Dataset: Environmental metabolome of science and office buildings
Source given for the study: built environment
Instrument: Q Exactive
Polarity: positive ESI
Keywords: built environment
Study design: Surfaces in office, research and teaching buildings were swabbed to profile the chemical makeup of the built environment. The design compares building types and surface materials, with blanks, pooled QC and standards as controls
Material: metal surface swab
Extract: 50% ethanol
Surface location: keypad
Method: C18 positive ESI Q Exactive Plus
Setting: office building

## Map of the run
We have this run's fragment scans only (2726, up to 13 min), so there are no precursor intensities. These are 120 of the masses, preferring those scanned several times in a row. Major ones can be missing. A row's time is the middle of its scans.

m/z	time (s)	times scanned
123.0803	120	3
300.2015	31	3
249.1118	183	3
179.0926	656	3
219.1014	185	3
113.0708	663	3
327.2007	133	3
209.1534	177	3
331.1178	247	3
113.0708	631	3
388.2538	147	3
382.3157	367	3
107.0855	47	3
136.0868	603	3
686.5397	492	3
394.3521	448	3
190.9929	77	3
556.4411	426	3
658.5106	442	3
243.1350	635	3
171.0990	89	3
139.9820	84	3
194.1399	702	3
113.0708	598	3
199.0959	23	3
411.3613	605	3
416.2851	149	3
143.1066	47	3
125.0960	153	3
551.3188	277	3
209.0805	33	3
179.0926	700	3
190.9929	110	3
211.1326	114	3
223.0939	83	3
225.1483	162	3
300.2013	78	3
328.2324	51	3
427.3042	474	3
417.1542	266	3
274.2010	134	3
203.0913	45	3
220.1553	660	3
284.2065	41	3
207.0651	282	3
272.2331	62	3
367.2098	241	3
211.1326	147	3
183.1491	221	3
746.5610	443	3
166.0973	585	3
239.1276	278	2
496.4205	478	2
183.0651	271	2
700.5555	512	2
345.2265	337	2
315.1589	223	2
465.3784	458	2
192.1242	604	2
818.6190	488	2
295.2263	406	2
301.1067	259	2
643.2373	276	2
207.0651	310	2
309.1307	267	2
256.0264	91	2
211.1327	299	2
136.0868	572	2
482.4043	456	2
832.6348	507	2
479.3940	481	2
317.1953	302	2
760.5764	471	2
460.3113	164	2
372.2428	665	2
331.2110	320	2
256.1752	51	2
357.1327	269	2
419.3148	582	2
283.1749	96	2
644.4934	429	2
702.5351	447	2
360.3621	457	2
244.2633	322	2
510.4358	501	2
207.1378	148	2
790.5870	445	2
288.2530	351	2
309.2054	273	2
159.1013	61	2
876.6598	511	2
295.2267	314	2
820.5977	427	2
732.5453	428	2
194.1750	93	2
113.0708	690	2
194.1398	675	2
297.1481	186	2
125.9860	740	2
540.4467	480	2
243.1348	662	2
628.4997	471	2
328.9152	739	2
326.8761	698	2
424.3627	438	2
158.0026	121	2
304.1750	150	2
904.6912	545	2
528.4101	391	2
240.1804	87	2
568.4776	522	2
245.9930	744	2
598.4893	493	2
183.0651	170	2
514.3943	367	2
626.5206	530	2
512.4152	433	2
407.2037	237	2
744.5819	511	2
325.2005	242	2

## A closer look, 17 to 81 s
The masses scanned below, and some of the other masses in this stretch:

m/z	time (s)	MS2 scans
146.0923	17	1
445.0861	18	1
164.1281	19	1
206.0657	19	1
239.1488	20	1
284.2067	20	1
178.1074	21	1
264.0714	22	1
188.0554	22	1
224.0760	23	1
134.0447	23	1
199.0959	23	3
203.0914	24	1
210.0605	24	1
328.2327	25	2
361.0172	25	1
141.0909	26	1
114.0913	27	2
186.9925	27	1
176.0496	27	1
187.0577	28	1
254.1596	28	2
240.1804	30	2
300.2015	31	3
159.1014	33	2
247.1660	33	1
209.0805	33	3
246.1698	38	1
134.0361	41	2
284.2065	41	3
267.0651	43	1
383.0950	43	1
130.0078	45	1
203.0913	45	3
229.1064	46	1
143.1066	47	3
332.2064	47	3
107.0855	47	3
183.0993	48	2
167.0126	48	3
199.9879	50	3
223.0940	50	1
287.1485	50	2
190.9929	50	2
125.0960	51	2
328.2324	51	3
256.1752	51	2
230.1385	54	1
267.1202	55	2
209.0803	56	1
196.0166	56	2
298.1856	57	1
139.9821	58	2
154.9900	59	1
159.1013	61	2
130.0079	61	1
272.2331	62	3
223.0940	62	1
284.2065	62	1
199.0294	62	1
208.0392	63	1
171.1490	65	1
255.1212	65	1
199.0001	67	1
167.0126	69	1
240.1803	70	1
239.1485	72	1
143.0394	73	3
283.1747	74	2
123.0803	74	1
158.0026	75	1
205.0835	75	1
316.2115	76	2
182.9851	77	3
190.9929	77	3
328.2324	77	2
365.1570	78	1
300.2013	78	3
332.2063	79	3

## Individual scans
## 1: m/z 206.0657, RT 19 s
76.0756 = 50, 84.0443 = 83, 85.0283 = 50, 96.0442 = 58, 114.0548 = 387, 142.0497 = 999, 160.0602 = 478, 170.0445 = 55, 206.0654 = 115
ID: Tentatively 2-(carboxymethylamino)pentanedioic acid, O=C(O)CCC(NCC(=O)O)C(=O)O (C7H11NO6, [M+H]+). (p = 0.56).
Ranked candidates for C7H11NO6 [M+H]+:
  2-(carboxymethylamino)pentanedioic acid, O=C(O)CCC(NCC(=O)O)C(=O)O (56%)
  other (44%)
Fragment ions:
  m/z 76.0756 C3H10NO+
  m/z 84.0443 C4H6NO+
  m/z 85.0283 C4H5O2+
  m/z 96.0442 C5H6NO+
  m/z 114.0548 C5H8NO2+ (loss of C2H4O4)
  m/z 142.0497 C6H8NO3+ (loss of CH2O2 + H2O)
  m/z 160.0602 C6H10NO4+ (loss of CH2O2)
  m/z 170.0445 C7H8NO4+ (loss of 2 H2O)
  m/z 206.0654 precursor

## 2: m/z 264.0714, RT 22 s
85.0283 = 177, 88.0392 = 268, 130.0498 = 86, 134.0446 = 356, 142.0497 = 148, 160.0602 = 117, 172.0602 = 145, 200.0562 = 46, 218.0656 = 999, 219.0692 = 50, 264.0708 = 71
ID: Tentatively 2-[bis(carboxymethyl)amino]pentanedioic acid, O=C(O)CCC(C(=O)O)N(CC(=O)O)CC(=O)O (C9H13NO8, [M+H]+). (p = 0.53). Likely class: Carboxylic acids and derivatives.
Ranked candidates for C9H13NO8 [M+H]+:
  2-[bis(carboxymethyl)amino]pentanedioic acid, O=C(O)CCC(C(=O)O)N(CC(=O)O)CC(=O)O (53%)
  2-[bis(formyloxymethyl)amino]pentanedioic acid, O=COCN(COC=O)C(CCC(=O)O)C(=O)O (5%)
  other (42%)
Fragment ions:
  m/z 85.0283 C4H5O2+
  m/z 88.0392 C3H6NO2+
  m/z 130.0498 C5H8NO3+
  m/z 134.0446 C4H8NO4+
  m/z 142.0497 C6H8NO3+
  m/z 160.0602 C6H10NO4+
  m/z 172.0602 C7H10NO4+ (loss of C2H4O4)
  m/z 218.0656 C8H12NO6+ (loss of CH2O2)
  m/z 264.0708 precursor

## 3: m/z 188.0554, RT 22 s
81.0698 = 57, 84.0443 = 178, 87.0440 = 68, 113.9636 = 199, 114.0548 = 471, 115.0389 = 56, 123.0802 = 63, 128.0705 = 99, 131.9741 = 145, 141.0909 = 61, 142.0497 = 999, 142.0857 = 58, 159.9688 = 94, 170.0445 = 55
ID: Appears at about the same time as scan 1, and the two masses fit one molecule, C7H11NO6, as [M+H]+ there and [M+H-H2O]+ here. So this ion is probably C7H10NO5+.
Ranked candidates for C7H9NO5 [M+H]+:
  Macpca, O=C(O)CC(=O)NC1(C(=O)O)CC1 (20%)
  other (80%)
Fragment ions:
  m/z 81.0698 C6H9+
  m/z 84.0443 C4H6NO+
  m/z 87.0440 C4H7O2+
  m/z 114.0548 C5H8NO2+ (loss of C2H2O3)
  m/z 115.0389 C5H7O3+ (loss of C2H3NO2)
  m/z 142.0497 C6H8NO3+ (loss of CH2O2)
  m/z 170.0445 C7H8NO4+ (loss of H2O)

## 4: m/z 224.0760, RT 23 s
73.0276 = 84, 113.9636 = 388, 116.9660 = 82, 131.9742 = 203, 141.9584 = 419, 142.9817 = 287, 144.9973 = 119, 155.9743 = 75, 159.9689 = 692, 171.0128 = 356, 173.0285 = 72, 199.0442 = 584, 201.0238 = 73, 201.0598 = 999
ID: Ion formula probably C7H14NO7+. This ion alone may not settle the call. Some main peaks are unassigned, so the spectrum may be mixed.

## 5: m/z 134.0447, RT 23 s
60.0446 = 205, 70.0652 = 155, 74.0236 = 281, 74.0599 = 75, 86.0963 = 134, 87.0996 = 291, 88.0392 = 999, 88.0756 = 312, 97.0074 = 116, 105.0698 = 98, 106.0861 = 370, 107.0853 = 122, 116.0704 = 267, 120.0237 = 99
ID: The ion is C4H8NO4+. This scan alone may not settle the call.

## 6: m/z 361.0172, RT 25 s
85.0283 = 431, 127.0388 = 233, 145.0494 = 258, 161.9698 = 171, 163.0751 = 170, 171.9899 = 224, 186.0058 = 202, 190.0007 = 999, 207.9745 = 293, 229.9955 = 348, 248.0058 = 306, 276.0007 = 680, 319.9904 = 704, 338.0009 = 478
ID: Low-mass fragments fit 145.0494 C6H9O4+, 127.0388 C6H7O3+, 85.0283 C4H5O2+.

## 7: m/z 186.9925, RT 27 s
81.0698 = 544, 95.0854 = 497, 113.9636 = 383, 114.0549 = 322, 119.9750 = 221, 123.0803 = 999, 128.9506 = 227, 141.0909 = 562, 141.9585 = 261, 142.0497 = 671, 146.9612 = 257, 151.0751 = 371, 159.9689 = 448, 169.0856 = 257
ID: Likely inorganic or metal-containing ion. This scan alone may not settle the call. (p = 0.78)

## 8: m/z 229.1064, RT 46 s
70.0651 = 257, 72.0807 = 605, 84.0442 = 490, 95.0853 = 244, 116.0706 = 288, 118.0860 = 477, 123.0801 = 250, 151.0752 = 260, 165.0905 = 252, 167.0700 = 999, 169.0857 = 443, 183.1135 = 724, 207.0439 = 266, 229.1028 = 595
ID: Losses from the precursor: C2H4O2 to 169.0857, CH2O2 + H2O to 165.0905. Low-mass fragments fit 169.0857 C9H13O3+, 151.0752 C9H11O2+, 123.0801 C8H11O+, 118.0860 C5H12NO2+, 95.0853 C7H11+, 84.0442 C4H6NO+, 72.0807 C4H10N+, 70.0651 C4H8N+.

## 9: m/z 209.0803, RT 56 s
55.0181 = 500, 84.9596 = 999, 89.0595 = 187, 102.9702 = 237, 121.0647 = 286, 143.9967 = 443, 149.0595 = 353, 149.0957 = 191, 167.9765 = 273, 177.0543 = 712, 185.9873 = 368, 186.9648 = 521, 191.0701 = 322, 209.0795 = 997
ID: The ion is C11H13O4+. This scan alone may not settle the call. (p = 0.98).
Ranked candidates:
  Genipin, COC(=O)C1=COC(O)C2C(CO)=CCC12 as [M+H-H2O]+ (23%)
  COC(=O)C1=COC2OCC3=CCC1C32 as [M+H]+ (9%)
  other (68%)
Fragment ions:
  m/z 55.0181 C3H3O+
  m/z 89.0595 C4H9O2+
  m/z 121.0647 C8H9O+ (loss of C3H4O3)
  m/z 149.0595 C9H9O2+ (loss of C2H4O2)
  m/z 177.0543 C10H9O3+ (loss of CH4O)
  m/z 191.0701 C11H11O3+ (loss of H2O)
  m/z 209.0795 precursor

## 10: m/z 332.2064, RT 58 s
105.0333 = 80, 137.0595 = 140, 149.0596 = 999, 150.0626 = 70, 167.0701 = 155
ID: Likely formula C16H26O6 ([M+NH4]+, ion C16H30NO6+). This scan alone may not settle the call. (p = 0.72).
Fragment ions:
  m/z 105.0333 C7H5O+
  m/z 137.0595 C8H9O2+
  m/z 149.0596 C9H9O2+
  m/z 167.0701 C9H11O3+

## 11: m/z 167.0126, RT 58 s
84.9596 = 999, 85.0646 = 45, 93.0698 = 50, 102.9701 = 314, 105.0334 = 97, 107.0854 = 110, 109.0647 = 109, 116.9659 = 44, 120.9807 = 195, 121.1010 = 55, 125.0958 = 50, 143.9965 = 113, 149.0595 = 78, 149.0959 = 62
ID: Likely inorganic or metal-containing ion. (p = 0.80)

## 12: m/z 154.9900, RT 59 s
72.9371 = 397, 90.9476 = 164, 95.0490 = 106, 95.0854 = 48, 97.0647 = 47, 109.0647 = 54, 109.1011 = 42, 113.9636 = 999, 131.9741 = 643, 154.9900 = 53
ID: Likely inorganic or metal-containing ion. (p = 0.80)

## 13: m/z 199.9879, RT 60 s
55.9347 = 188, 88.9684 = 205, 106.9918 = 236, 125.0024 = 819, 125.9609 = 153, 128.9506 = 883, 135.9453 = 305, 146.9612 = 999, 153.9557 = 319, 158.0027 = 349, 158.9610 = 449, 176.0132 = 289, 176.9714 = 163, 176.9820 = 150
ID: Probably not a sample metabolite as such: iron adduct ion, FeC5H8N2O3+. (p = 0.95)

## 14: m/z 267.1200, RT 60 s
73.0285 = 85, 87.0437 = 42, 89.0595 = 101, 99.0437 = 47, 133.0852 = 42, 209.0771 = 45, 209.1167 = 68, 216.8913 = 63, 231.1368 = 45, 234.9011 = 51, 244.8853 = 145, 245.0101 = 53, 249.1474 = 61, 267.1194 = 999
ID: Likely formula C12H20O5 ([M+Na]+, ion C12H20NaO5+). This scan alone may not settle the call. (p = 0.75).
Fragment ions:
  m/z 73.0285 C3H5O2+
  m/z 87.0437 C4H7O2+
  m/z 89.0595 C4H9O2+
  m/z 99.0437 C5H7O2+
  m/z 133.0852 C6H13O3+
  m/z 209.1167 C12H17O3+
  m/z 267.1194 precursor

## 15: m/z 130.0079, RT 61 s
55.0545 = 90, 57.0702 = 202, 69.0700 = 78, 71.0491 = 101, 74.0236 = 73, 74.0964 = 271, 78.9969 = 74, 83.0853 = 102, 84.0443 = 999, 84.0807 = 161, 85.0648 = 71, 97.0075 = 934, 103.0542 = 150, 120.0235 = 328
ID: Not annotated.

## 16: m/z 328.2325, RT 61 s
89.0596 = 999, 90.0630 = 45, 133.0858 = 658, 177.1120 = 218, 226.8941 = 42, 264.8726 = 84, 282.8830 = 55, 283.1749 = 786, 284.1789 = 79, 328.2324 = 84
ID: Tentatively CCOCCOCCOCCOCCOCCOCCO (C14H30O7, [M+NH4]+). (p = 0.62). Likely class: Organooxygen compounds.
Ranked candidates for C14H30O7 [M+NH4]+:
  CCOCCOCCOCCOCCOCCOCCO (62%)
  other (38%)
Fragment ions:
  m/z 89.0596 C4H9O2+
  m/z 133.0858 C6H13O3+
  m/z 177.1120 C8H17O4+
  m/z 283.1749 C12H27O7+ (loss of C2H7N)
  m/z 328.2324 precursor

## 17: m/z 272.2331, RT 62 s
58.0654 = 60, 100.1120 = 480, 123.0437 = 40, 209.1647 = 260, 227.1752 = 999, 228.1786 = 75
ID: Losses from the precursor: C2H7N to 227.1752. Low-mass fragments fit 100.1120 C6H14N+, 58.0654 C3H8N+. Candidate ion formulas, none certain: C14H30N3O2+, score 0.49.

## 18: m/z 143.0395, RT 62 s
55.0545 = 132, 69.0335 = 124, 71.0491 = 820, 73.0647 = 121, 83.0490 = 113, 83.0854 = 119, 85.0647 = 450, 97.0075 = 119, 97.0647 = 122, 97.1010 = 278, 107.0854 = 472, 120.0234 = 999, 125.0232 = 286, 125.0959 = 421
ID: Low-mass fragments fit 97.0647 C6H9O+, 83.0490 C5H7O+, 71.0491 C4H7O+, 69.0335 C4H5O+.

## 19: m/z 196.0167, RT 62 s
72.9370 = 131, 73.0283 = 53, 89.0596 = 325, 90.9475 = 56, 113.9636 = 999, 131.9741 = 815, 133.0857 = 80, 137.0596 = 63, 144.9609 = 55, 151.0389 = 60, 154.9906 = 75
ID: Probably not a sample metabolite as such: iron adduct ion, FeC6H10N3O+. (p = 0.73)

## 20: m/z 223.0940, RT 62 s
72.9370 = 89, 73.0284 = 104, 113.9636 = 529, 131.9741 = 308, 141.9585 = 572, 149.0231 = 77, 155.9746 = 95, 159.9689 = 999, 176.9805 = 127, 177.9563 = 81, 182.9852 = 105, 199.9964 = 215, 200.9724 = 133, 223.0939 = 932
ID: Ion formula probably C10H16NaO4+. This ion alone may not settle the call. Some main peaks are unassigned, so the spectrum may be mixed.

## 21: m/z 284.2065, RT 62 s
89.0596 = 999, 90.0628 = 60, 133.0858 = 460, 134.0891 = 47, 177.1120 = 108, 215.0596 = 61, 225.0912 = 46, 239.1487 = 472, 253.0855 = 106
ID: Tentatively 3,6,9,12,15-Pentaoxaheptadecan-1-ol, CCOCCOCCOCCOCCOCCO (C12H26O6, [M+NH4]+). (p = 0.53). Likely class: Organooxygen compounds.
Ranked candidates for C12H26O6 [M+NH4]+:
  3,6,9,12,15-Pentaoxaheptadecan-1-ol, CCOCCOCCOCCOCCOCCO (53%)
  other (47%)
Fragment ions:
  m/z 89.0596 C4H9O2+
  m/z 133.0858 C6H13O3+
  m/z 239.1487 C10H23O6+ (loss of C2H7N)

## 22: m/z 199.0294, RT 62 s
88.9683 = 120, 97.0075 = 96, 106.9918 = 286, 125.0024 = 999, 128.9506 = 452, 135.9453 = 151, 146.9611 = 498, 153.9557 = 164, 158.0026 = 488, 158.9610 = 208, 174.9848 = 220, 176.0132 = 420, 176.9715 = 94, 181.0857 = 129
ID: Not annotated.

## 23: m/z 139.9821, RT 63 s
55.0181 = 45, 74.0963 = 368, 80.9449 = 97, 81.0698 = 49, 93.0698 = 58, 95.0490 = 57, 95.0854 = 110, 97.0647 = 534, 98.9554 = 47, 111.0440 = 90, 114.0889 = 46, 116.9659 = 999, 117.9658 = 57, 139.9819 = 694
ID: Likely inorganic or metal-containing ion. This scan alone may not settle the call. (p = 0.78)

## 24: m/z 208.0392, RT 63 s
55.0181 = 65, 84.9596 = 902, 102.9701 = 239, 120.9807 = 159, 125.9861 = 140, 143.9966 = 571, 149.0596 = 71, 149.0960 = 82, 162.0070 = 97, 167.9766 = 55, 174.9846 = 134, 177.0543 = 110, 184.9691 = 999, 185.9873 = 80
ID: Low-mass fragments fit 55.0181 C3H3O+.

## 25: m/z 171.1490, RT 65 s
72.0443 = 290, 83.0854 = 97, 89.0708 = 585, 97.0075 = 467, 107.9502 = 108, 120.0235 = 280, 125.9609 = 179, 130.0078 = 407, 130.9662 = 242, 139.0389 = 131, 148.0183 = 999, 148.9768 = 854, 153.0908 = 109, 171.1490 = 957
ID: Ion formula probably C9H19N2O+. This scan alone may not settle the call. Some main peaks are unassigned, so the spectrum may be mixed.

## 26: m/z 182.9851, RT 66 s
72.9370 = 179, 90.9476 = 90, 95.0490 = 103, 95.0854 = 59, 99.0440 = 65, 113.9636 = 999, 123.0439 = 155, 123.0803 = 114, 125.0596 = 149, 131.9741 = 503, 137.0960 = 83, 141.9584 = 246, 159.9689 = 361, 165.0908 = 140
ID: Probably not a sample metabolite as such: iron adduct ion, FeC5H7N2O2+. This scan alone may not settle the call. (p = 0.92)

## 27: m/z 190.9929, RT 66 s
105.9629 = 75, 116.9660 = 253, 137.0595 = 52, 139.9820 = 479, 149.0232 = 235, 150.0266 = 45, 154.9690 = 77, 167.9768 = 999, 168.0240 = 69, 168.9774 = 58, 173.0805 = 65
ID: Likely inorganic or metal-containing ion. (p = 0.80)

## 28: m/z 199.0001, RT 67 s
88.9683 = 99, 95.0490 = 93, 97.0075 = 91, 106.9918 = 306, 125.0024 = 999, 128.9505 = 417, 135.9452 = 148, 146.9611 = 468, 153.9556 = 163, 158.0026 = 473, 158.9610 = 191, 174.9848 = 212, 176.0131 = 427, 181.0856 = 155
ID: Not annotated.

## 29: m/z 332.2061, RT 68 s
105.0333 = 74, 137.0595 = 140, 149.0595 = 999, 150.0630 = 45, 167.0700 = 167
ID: Likely formula C16H26O6 ([M+NH4]+, ion C16H30NO6+). This scan alone may not settle the call. (p = 0.72).
Fragment ions:
  m/z 105.0333 C7H5O+
  m/z 137.0595 C8H9O2+
  m/z 149.0595 C9H9O2+
  m/z 167.0700 C9H11O3+

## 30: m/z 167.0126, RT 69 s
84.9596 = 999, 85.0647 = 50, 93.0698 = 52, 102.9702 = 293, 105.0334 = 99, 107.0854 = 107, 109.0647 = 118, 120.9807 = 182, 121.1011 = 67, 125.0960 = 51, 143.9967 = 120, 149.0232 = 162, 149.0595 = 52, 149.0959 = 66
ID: Likely inorganic or metal-containing ion. This scan alone may not settle the call. (p = 0.78)

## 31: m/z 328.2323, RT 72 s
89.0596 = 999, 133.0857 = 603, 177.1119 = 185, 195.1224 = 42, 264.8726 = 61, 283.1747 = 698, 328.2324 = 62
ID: Tentatively CCOCCOCCOCCOCCOCCOCCO (C14H30O7, [M+NH4]+). (p = 0.62). Likely class: Organooxygen compounds.
Ranked candidates for C14H30O7 [M+NH4]+:
  CCOCCOCCOCCOCCOCCOCCO (62%)
  other (38%)
Fragment ions:
  m/z 89.0596 C4H9O2+
  m/z 133.0857 C6H13O3+
  m/z 177.1119 C8H17O4+
  m/z 195.1224 C8H19O5+
  m/z 283.1747 C12H27O7+ (loss of C2H7N)
  m/z 328.2324 precursor

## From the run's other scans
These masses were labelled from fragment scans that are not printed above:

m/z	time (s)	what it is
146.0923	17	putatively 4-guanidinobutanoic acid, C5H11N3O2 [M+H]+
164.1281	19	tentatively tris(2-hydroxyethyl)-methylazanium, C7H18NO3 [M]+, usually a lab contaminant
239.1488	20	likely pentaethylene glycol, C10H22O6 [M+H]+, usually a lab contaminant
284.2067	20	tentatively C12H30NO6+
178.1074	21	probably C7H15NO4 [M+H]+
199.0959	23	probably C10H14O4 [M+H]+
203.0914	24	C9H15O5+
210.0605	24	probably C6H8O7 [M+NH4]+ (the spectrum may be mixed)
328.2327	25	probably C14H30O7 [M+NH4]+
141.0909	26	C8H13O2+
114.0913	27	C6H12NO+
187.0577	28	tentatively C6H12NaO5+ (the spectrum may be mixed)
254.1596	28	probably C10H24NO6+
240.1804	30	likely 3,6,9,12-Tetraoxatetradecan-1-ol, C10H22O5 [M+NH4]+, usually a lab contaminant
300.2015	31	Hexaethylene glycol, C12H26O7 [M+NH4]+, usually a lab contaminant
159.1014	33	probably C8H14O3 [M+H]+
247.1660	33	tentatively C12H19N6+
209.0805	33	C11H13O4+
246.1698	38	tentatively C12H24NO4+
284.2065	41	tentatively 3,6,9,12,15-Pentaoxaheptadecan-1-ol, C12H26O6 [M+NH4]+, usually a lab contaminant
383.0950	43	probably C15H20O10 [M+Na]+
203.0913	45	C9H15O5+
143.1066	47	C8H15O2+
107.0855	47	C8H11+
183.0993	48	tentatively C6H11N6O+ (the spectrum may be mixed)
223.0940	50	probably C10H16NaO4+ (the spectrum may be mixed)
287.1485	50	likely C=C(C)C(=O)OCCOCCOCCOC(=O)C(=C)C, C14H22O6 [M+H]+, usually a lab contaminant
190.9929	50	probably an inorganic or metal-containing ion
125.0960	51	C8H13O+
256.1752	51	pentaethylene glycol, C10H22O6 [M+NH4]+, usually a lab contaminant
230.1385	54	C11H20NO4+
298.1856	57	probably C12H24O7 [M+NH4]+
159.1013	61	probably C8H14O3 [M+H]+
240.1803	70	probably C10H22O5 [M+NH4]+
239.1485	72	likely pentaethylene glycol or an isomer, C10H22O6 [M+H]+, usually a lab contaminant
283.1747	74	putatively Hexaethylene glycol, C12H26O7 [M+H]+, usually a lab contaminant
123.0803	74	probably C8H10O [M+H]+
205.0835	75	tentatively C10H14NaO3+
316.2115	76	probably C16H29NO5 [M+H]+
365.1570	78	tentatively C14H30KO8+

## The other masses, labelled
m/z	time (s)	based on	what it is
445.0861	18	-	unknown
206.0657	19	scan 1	tentatively 2-(carboxymethylamino)pentanedioic acid, C7H11NO6 [M+H]+
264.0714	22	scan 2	tentatively 2-[bis(carboxymethyl)amino]pentanedioic acid, C9H13NO8 [M+H]+
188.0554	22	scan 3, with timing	probably [M+H-H2O]+ of the molecule that gives 206.0657 (tentatively 2-(carboxymethylamino)pentanedioic acid)
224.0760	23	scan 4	tentatively C7H14NO7+ (the spectrum may be mixed)
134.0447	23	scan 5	probably C4H8NO4+
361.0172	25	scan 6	unknown
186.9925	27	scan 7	probably an inorganic or metal-containing ion
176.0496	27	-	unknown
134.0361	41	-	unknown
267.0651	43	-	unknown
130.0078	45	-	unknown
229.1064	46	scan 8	unknown
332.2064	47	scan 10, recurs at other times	probably C16H26O6 [M+NH4]+ (perhaps background, or a peak's tail)
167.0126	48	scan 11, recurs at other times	probably an inorganic or metal-containing ion (perhaps background, or a peak's tail)
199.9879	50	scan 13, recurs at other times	probably an iron adduct ion (perhaps background, or a peak's tail)
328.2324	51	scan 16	tentatively CCOCCOCCOCCOCCOCCOCCO, C14H30O7 [M+NH4]+, usually a lab contaminant
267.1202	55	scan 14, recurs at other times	probably C12H20O5 [M+Na]+ (perhaps background, or a peak's tail)
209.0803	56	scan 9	probably C11H13O4+
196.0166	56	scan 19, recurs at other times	probably an iron adduct ion (perhaps background, or a peak's tail)
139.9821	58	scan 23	probably an inorganic or metal-containing ion
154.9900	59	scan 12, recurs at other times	probably an inorganic or metal-containing ion (perhaps background, or a peak's tail)
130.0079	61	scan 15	unknown
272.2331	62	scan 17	unknown
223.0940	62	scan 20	tentatively C10H16NaO4+ (the spectrum may be mixed)
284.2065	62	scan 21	tentatively 3,6,9,12,15-Pentaoxaheptadecan-1-ol, C12H26O6 [M+NH4]+, usually a lab contaminant
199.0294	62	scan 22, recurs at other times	unknown (perhaps background, or a peak's tail)
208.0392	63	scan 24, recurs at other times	unknown (perhaps background, or a peak's tail)
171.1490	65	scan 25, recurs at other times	tentatively C9H19N2O+ (the spectrum may be mixed) (perhaps background, or a peak's tail)
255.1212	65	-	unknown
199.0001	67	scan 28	unknown
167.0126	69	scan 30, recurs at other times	probably an inorganic or metal-containing ion (perhaps background, or a peak's tail)
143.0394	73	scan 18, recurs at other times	unknown (perhaps background, or a peak's tail)
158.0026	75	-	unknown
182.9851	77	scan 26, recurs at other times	probably an iron adduct ion (perhaps background, or a peak's tail)
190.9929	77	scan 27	probably an inorganic or metal-containing ion
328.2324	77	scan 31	tentatively CCOCCOCCOCCOCCOCCOCCO, C14H30O7 [M+NH4]+, usually a lab contaminant
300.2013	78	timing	probably [M+NH4]+ of the molecule that gives 283.1747 (putatively Hexaethylene glycol), usually a lab contaminant
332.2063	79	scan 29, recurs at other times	probably C16H26O6 [M+NH4]+ (perhaps background, or a peak's tail)

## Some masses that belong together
- At 19 s, 2 masses probably come from one molecule, tentatively 2-(carboxymethylamino)pentanedioic acid (C7H11NO6): 206.0657 [M+H]+ and 188.0554 [M+H-H2O]+.
- At 74 s, 2 masses probably come from one molecule, putatively Hexaethylene glycol (C12H26O7), usually a lab contaminant: 283.1747 [M+H]+ and 300.2013 [M+NH4]+.